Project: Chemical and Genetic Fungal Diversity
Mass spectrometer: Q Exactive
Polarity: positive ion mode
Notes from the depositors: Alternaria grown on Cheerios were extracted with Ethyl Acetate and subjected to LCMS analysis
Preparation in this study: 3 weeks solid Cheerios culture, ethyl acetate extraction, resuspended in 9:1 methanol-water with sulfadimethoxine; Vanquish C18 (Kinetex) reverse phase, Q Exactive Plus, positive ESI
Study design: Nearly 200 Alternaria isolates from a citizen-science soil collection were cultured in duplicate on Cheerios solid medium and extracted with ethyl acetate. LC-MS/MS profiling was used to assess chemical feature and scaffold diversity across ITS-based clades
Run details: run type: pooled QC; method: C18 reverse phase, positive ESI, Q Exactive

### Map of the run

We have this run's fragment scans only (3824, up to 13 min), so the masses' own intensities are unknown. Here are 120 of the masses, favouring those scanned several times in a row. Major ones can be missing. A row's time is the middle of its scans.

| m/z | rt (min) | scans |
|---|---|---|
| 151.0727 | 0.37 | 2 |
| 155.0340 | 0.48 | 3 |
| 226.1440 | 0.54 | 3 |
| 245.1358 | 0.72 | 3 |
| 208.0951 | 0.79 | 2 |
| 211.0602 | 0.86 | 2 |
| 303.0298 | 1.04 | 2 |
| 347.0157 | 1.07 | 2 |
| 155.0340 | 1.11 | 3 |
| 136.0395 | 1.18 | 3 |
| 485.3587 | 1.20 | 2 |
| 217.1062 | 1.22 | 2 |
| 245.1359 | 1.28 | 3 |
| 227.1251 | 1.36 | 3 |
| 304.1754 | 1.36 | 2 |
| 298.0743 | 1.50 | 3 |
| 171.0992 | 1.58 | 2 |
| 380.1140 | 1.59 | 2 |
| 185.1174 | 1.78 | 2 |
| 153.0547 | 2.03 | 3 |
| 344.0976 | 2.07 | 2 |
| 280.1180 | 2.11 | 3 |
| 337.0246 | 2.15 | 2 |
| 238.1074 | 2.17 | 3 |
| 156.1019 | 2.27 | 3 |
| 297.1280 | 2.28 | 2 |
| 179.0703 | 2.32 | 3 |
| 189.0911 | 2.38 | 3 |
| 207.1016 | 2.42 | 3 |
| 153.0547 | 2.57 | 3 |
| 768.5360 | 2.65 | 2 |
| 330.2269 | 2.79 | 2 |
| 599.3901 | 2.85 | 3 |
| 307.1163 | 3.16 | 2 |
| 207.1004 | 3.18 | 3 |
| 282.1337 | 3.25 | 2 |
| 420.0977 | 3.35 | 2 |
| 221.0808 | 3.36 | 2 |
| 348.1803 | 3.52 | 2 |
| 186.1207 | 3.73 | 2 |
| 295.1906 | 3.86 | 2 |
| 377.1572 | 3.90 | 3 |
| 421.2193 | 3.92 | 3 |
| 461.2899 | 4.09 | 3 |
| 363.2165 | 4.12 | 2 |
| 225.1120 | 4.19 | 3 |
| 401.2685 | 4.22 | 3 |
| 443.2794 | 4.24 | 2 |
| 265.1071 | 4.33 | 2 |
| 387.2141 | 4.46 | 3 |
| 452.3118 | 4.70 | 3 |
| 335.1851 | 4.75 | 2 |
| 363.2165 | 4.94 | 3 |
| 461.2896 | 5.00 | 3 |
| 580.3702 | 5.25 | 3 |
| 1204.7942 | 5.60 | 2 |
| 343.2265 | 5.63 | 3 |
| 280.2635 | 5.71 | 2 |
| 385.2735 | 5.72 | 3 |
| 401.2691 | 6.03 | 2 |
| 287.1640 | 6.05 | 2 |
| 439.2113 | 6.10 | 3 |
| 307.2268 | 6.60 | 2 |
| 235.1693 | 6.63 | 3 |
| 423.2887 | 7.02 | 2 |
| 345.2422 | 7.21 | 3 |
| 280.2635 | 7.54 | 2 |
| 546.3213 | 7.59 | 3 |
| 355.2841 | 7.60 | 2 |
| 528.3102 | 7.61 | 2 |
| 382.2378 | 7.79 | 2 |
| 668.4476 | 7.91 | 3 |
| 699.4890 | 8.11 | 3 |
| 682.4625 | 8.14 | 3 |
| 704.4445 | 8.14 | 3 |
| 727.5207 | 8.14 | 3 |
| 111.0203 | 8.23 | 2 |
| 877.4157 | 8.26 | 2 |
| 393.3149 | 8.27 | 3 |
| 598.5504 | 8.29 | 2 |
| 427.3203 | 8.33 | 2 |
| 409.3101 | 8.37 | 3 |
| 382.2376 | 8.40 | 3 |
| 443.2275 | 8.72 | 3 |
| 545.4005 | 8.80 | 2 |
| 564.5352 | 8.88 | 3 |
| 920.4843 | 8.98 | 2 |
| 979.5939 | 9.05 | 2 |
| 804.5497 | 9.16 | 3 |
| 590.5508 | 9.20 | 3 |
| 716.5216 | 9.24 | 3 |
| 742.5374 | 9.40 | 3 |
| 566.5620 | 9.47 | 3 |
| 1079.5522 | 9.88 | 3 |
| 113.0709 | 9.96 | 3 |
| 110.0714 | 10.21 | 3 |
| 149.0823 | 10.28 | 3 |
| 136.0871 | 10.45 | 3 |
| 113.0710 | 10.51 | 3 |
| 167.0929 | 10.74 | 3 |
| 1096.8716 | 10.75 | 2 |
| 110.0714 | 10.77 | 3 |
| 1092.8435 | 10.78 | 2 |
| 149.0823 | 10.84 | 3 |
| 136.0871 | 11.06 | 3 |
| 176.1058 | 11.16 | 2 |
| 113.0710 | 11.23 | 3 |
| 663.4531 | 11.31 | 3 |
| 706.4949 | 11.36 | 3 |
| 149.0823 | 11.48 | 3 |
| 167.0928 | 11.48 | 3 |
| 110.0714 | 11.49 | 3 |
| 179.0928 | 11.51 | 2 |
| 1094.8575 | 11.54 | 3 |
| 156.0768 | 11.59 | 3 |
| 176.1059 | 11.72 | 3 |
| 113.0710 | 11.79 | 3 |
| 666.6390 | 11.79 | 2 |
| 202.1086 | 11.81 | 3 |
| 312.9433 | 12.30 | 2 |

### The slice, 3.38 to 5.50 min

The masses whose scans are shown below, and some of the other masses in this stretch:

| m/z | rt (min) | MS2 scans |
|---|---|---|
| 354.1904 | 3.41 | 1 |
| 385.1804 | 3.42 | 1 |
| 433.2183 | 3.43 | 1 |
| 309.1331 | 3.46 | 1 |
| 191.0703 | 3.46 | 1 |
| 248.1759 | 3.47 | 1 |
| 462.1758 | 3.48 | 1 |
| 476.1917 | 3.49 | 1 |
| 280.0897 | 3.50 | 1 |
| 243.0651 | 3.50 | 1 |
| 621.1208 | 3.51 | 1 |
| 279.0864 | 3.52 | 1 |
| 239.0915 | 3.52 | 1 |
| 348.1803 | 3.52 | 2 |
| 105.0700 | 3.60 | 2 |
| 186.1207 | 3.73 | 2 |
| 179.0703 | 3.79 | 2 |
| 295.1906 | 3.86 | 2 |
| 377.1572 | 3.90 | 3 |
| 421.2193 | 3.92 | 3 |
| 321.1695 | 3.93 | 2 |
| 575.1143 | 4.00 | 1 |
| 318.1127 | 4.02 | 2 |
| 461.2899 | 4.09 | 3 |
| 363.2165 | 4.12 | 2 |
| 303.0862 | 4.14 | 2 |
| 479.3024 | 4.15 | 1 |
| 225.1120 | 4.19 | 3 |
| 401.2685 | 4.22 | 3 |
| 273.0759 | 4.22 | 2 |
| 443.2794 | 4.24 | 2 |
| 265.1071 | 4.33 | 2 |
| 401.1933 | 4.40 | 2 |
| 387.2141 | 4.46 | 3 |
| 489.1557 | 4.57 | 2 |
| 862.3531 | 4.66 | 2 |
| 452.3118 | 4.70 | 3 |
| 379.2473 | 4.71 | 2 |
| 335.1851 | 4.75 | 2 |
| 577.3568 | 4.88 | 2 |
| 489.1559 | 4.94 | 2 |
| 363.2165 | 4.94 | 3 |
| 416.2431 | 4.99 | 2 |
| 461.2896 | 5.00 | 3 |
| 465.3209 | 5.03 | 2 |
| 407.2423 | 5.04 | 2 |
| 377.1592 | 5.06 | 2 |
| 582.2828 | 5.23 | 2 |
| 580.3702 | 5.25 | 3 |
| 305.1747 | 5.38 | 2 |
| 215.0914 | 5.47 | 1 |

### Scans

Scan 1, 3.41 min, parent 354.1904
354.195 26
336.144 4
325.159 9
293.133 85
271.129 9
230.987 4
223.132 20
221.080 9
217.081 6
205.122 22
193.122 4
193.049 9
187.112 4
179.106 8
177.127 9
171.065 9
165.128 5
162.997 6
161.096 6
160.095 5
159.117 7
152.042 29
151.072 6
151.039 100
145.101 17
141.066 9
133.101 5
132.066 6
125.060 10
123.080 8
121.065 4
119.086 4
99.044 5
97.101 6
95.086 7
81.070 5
Tentative composition C18H28NO6+.
Assigned peaks: 354.195 C18H28NO6+ precursor; 223.132 C13H19O3+; 221.080 C12H13O4+; 205.122 C13H17O2+; 193.122 C12H17O2+; 193.049 C10H9O4+; 187.112 C13H15O+; 179.106 C11H15O2+; 177.127 C12H17O+; 171.065 C8H11O4+; 165.128 C11H17O+; 161.096 C11H13O+; 159.117 C12H15+; 151.039 C8H7O3+; 145.101 C11H13+; 133.101 C10H13+; 132.066 C5H10NO3+; 125.060 C7H9O2+; 123.080 C8H11O+; 121.065 C8H9O+; 119.086 C9H11+; 99.044 C5H7O2+; 97.101 C7H13+; 95.086 C7H11+; 81.070 C6H9+

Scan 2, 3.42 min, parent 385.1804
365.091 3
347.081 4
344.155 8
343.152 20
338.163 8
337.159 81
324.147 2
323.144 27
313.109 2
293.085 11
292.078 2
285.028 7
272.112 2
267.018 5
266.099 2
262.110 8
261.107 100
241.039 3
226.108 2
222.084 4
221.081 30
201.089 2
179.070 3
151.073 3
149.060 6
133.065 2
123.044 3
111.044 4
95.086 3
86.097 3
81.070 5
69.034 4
Likely formula C13H26N6O6 ([M+Na]+, ion C13H26N6NaO6+). This scan alone may not settle the call.
Assigned peaks: 337.159 C12H22N6NaO4+ loss of CH4O2; 323.144 C11H20N6NaO4+ loss of C2H6O2; 261.107 C8H15N5O5+•; 149.060 C9H9O2+; 111.044 C6H7O2+; 81.070 C6H9+; 69.034 C4H5O+
Structure candidates for C13H26N6O6 [M+Na]+, most likely first: COCN(CO)c1nc(N(CO)COC)nc(N(COC)COC)n1 (38%); COCN(COC)c1nc(N(CO)CO)nc(N(COC)COC)n1 (7%); something else (55%)

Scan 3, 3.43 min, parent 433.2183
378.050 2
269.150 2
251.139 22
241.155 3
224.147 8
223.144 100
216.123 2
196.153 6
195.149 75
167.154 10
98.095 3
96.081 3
Fragments with one fitting formula: 167.154 C10H19N2+. Formula candidates: C20H37N2O4S2+ 0.11. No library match.

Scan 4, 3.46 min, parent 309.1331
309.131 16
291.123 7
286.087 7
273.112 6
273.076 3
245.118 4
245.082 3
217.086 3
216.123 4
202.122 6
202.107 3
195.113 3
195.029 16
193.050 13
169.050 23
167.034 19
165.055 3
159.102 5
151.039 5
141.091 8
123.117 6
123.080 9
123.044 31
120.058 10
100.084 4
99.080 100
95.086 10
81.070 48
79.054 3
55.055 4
[M+H]+ of C16H20O6; best candidate, uncertain: 11-Hydroxycurvularin, CC1CCCC(O)CC(=O)c2c(O)cc(O)cc2CC(=O)O1.
Assigned peaks: 309.131 C16H21O6+ precursor; 291.123 C16H19O5+ loss of H2O; 273.112 C16H17O4+ loss of 2 H2O; 195.029 C9H7O5+; 193.050 C10H9O4+; 169.050 C8H9O4+; 167.034 C8H7O4+; 159.102 C8H15O3+; 151.039 C8H7O3+; 141.091 C8H13O2+; 123.117 C9H15+; 123.080 C8H11O+; 123.044 C7H7O2+; 99.080 C6H11O+; 95.086 C7H11+; 81.070 C6H9+
Structure candidates for C16H20O6 [M+H]+, most likely first: 11-Hydroxycurvularin, CC1CCCC(O)CC(=O)c2c(O)cc(O)cc2CC(=O)O1 (67%); Curvulone C, CC1CCCC(CC(=O)c2c(O)cc(O)cc2CC(=O)O)O1 (9%); Sumalactone D, CC(O)C1CCCCC(=O)c2c(O)cc(O)cc2CC(=O)O1 (4%); something else (20%)

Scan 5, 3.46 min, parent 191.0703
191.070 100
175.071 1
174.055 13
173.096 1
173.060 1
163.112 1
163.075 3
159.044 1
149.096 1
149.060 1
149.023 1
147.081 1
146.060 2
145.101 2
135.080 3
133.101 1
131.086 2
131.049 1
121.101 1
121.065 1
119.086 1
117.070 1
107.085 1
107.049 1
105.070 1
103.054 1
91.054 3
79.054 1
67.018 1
Ion formula C11H11O3+; adduct and structure open. This scan alone may not settle the call.

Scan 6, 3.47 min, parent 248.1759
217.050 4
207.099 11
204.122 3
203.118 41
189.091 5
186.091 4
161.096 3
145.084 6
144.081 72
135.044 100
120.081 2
Ion formula C14H22N3O+; adduct and structure open. Likely class: Indoles and derivatives.
Assigned peaks: 203.118 C12H15N2O+ loss of C2H7N; 144.081 C10H10N+

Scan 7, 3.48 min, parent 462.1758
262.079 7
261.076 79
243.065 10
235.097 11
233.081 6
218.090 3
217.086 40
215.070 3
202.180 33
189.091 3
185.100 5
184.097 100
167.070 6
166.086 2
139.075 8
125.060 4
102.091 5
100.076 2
Likely formula C23H27NO9 ([M+H]+, ion C23H28NO9+).
Assigned peaks: 261.076 C14H13O5+; 243.065 C14H11O4+; 235.097 C13H15O4+; 233.081 C13H13O4+; 217.086 C13H13O3+; 184.097 C9H14NO3+; 167.070 C9H11O3+; 139.075 C8H11O2+; 125.060 C7H9O2+; 102.091 C5H12NO+

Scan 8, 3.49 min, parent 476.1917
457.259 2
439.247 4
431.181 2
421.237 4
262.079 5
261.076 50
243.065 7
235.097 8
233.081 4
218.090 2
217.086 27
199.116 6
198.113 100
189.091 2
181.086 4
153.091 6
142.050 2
Tentative composition C24H30NO9+.
Assigned peaks: 261.076 C14H13O5+; 243.065 C14H11O4+; 235.097 C13H15O4+; 217.086 C13H13O3+; 198.113 C10H16NO3+; 181.086 C10H13O3+; 153.091 C9H13O2+

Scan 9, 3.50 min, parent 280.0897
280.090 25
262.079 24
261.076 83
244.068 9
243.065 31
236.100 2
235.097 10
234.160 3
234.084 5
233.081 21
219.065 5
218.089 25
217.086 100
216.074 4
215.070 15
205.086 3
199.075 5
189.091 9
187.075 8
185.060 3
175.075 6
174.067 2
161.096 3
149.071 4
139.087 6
Tentative composition C14H15O6+. What was isolated is the M+1 isotope of that ion.

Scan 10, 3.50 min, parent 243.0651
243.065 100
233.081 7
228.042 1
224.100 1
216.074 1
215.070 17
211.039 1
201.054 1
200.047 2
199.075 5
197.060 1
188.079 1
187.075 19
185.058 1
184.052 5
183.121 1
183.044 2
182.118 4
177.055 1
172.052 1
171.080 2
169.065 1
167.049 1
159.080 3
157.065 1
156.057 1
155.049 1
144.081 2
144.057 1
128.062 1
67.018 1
Likely formula C14H10O4 ([M+H]+, ion C14H11O4+).
Assigned peaks: 243.065 C14H11O4+ precursor; 215.070 C13H11O3+ loss of CO; 211.039 C13H7O3+ loss of CH4O; 201.054 C12H9O3+ loss of C2H2O; 199.075 C13H11O2+ loss of CO2; 197.060 C13H9O2+ loss of CH2O2; 187.075 C12H11O2+ loss of C2O2; 184.052 C12H8O2+•; 183.044 C12H7O2+ loss of C2H4O2; 177.055 C10H9O3+ loss of C4H2O; 171.080 C12H11O+ loss of C2O3; 169.065 C12H9O+ loss of C2H2O3; 167.049 C12H7O+ loss of C2H4O3; 159.080 C11H11O+ loss of C3O3; 155.049 C11H7O+ loss of C3H4O3; 67.018 C4H3O+

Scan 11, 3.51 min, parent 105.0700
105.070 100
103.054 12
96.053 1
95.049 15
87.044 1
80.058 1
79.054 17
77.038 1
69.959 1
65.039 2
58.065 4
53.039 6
Ion formula C8H9+; adduct and structure open.

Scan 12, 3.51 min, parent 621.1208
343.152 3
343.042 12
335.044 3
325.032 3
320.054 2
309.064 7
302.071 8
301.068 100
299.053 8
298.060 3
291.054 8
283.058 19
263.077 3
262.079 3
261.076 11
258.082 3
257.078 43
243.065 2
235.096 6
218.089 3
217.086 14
Tentative composition C29H26NaO14+. This ion alone may not settle the call.
Assigned peaks: 343.042 C15H12NaO8+; 301.068 C14H14NaO6+; 299.053 C14H12NaO6+; 283.058 C14H12NaO5+; 261.076 C14H13O5+; 257.078 C13H14NaO4+; 235.096 C13H15O4+; 217.086 C13H13O3+

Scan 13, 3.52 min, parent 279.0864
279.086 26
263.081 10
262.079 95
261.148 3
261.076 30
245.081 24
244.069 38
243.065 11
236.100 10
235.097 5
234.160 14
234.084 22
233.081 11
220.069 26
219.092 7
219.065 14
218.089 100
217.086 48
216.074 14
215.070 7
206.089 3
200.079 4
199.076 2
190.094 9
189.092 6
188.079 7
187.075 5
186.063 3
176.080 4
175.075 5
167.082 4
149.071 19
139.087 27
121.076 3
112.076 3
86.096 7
Ion formula C14H15O6+; adduct and structure open. This ion alone may not settle the call. Some main peaks are unassigned, so the spectrum may be mixed.

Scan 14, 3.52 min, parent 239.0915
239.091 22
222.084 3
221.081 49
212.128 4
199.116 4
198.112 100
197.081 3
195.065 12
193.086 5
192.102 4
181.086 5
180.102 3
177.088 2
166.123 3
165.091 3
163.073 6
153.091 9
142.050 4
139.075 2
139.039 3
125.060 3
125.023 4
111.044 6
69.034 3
Likely formula C12H14O5 ([M+H]+, ion C12H15O5+). Some main peaks are unassigned, so the spectrum may be mixed.

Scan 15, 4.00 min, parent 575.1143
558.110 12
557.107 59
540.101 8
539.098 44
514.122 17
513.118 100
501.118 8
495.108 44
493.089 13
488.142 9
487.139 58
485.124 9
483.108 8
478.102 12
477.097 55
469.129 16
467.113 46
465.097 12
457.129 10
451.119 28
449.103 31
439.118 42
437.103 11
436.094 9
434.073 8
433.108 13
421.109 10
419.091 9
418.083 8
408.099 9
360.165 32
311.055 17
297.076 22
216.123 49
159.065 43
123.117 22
Fragments with one fitting formula: 159.065 C7H11O4+, 123.117 C9H15+. No confident formula. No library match.

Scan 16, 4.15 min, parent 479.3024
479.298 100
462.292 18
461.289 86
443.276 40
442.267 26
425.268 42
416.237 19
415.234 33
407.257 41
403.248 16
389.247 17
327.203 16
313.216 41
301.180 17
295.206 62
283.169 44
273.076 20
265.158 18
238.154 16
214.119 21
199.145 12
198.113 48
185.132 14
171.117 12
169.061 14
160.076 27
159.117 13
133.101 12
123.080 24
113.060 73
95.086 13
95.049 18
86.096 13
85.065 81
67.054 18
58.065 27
Fragments with one fitting formula: 171.117 C13H15+, 169.061 C7H9N2O3+, 159.117 C12H15+, 133.101 C10H13+, 123.080 C8H11O+, 113.060 C6H9O2+, 95.086 C7H11+, 95.049 C6H7O+, 86.096 C5H12N+, 85.065 C5H9O+, 67.054 C5H7+, 58.065 C3H8N+. Possible markers: 86.096 (leucine or isoleucine immonium). No confident formula. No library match.

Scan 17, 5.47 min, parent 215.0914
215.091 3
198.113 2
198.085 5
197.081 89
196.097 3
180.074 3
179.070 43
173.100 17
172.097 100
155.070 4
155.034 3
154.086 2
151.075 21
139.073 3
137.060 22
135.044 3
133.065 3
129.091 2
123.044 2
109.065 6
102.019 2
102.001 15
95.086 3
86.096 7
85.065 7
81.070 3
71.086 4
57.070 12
Likely formula C10H14O5 ([M+H]+, ion C10H15O5+).
Assigned peaks: 215.091 C10H15O5+ precursor; 197.081 C10H13O4+ loss of H2O; 179.070 C10H11O3+ loss of 2 H2O; 151.075 C9H11O2+ loss of CH2O2 + H2O; 137.060 C8H9O2+ loss of C2H6O3; 109.065 C7H9O+; 85.065 C5H9O+; 57.070 C4H9+

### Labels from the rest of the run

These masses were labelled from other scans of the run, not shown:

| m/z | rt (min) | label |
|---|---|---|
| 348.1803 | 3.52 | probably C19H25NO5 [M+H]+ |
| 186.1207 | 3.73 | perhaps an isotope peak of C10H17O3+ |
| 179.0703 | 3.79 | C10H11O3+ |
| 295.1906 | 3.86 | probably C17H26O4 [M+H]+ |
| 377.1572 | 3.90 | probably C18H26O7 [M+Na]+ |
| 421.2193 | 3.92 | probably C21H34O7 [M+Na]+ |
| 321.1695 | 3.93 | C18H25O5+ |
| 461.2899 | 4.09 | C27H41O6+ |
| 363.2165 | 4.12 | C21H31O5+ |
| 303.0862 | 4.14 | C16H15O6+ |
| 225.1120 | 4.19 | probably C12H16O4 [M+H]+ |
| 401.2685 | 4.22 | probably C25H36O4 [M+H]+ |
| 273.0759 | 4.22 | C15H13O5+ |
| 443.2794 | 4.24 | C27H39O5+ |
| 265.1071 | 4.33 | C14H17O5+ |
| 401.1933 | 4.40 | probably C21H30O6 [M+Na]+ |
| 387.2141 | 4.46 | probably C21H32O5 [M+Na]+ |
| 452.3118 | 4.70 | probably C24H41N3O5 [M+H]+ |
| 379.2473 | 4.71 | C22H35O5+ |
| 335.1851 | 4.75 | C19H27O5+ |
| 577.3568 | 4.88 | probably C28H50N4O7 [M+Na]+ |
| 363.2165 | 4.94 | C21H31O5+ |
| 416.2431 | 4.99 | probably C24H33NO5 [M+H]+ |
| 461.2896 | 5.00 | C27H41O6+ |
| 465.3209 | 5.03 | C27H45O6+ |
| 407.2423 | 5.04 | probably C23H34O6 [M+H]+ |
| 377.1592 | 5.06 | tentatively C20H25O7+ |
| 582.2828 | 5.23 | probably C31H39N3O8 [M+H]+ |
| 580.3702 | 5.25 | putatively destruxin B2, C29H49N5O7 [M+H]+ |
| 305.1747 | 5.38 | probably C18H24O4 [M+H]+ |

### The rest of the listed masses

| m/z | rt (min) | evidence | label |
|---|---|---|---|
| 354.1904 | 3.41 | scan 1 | tentatively C18H28NO6+ |
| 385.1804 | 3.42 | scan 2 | probably C13H26N6O6 [M+Na]+ |
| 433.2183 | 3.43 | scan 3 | unlabelled |
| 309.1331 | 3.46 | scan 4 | tentatively 11-Hydroxycurvularin, C16H20O6 [M+H]+ |
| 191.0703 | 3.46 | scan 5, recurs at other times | probably C11H11O3+ (perhaps background, or a peak's tail) |
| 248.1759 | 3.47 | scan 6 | C14H22N3O+ |
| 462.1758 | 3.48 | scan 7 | probably C23H27NO9 [M+H]+ |
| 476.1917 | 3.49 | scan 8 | tentatively C24H30NO9+ |
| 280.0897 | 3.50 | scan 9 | perhaps an isotope peak of C14H15O6+ |
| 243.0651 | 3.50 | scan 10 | probably C14H10O4 [M+H]+ |
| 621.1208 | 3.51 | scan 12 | tentatively C29H26NaO14+ |
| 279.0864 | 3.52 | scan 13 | probably C14H15O6+ (the spectrum may be mixed) |
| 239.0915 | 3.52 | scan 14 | probably C12H14O5 [M+H]+ (the spectrum may be mixed) |
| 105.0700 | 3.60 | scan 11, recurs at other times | probably C8H9+ (perhaps background, or a peak's tail) |
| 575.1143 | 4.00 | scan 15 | unlabelled |
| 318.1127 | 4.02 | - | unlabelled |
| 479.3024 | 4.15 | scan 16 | unlabelled |
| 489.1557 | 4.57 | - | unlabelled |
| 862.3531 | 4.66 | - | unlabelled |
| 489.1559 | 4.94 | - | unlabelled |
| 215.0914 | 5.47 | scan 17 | probably C10H14O5 [M+H]+ |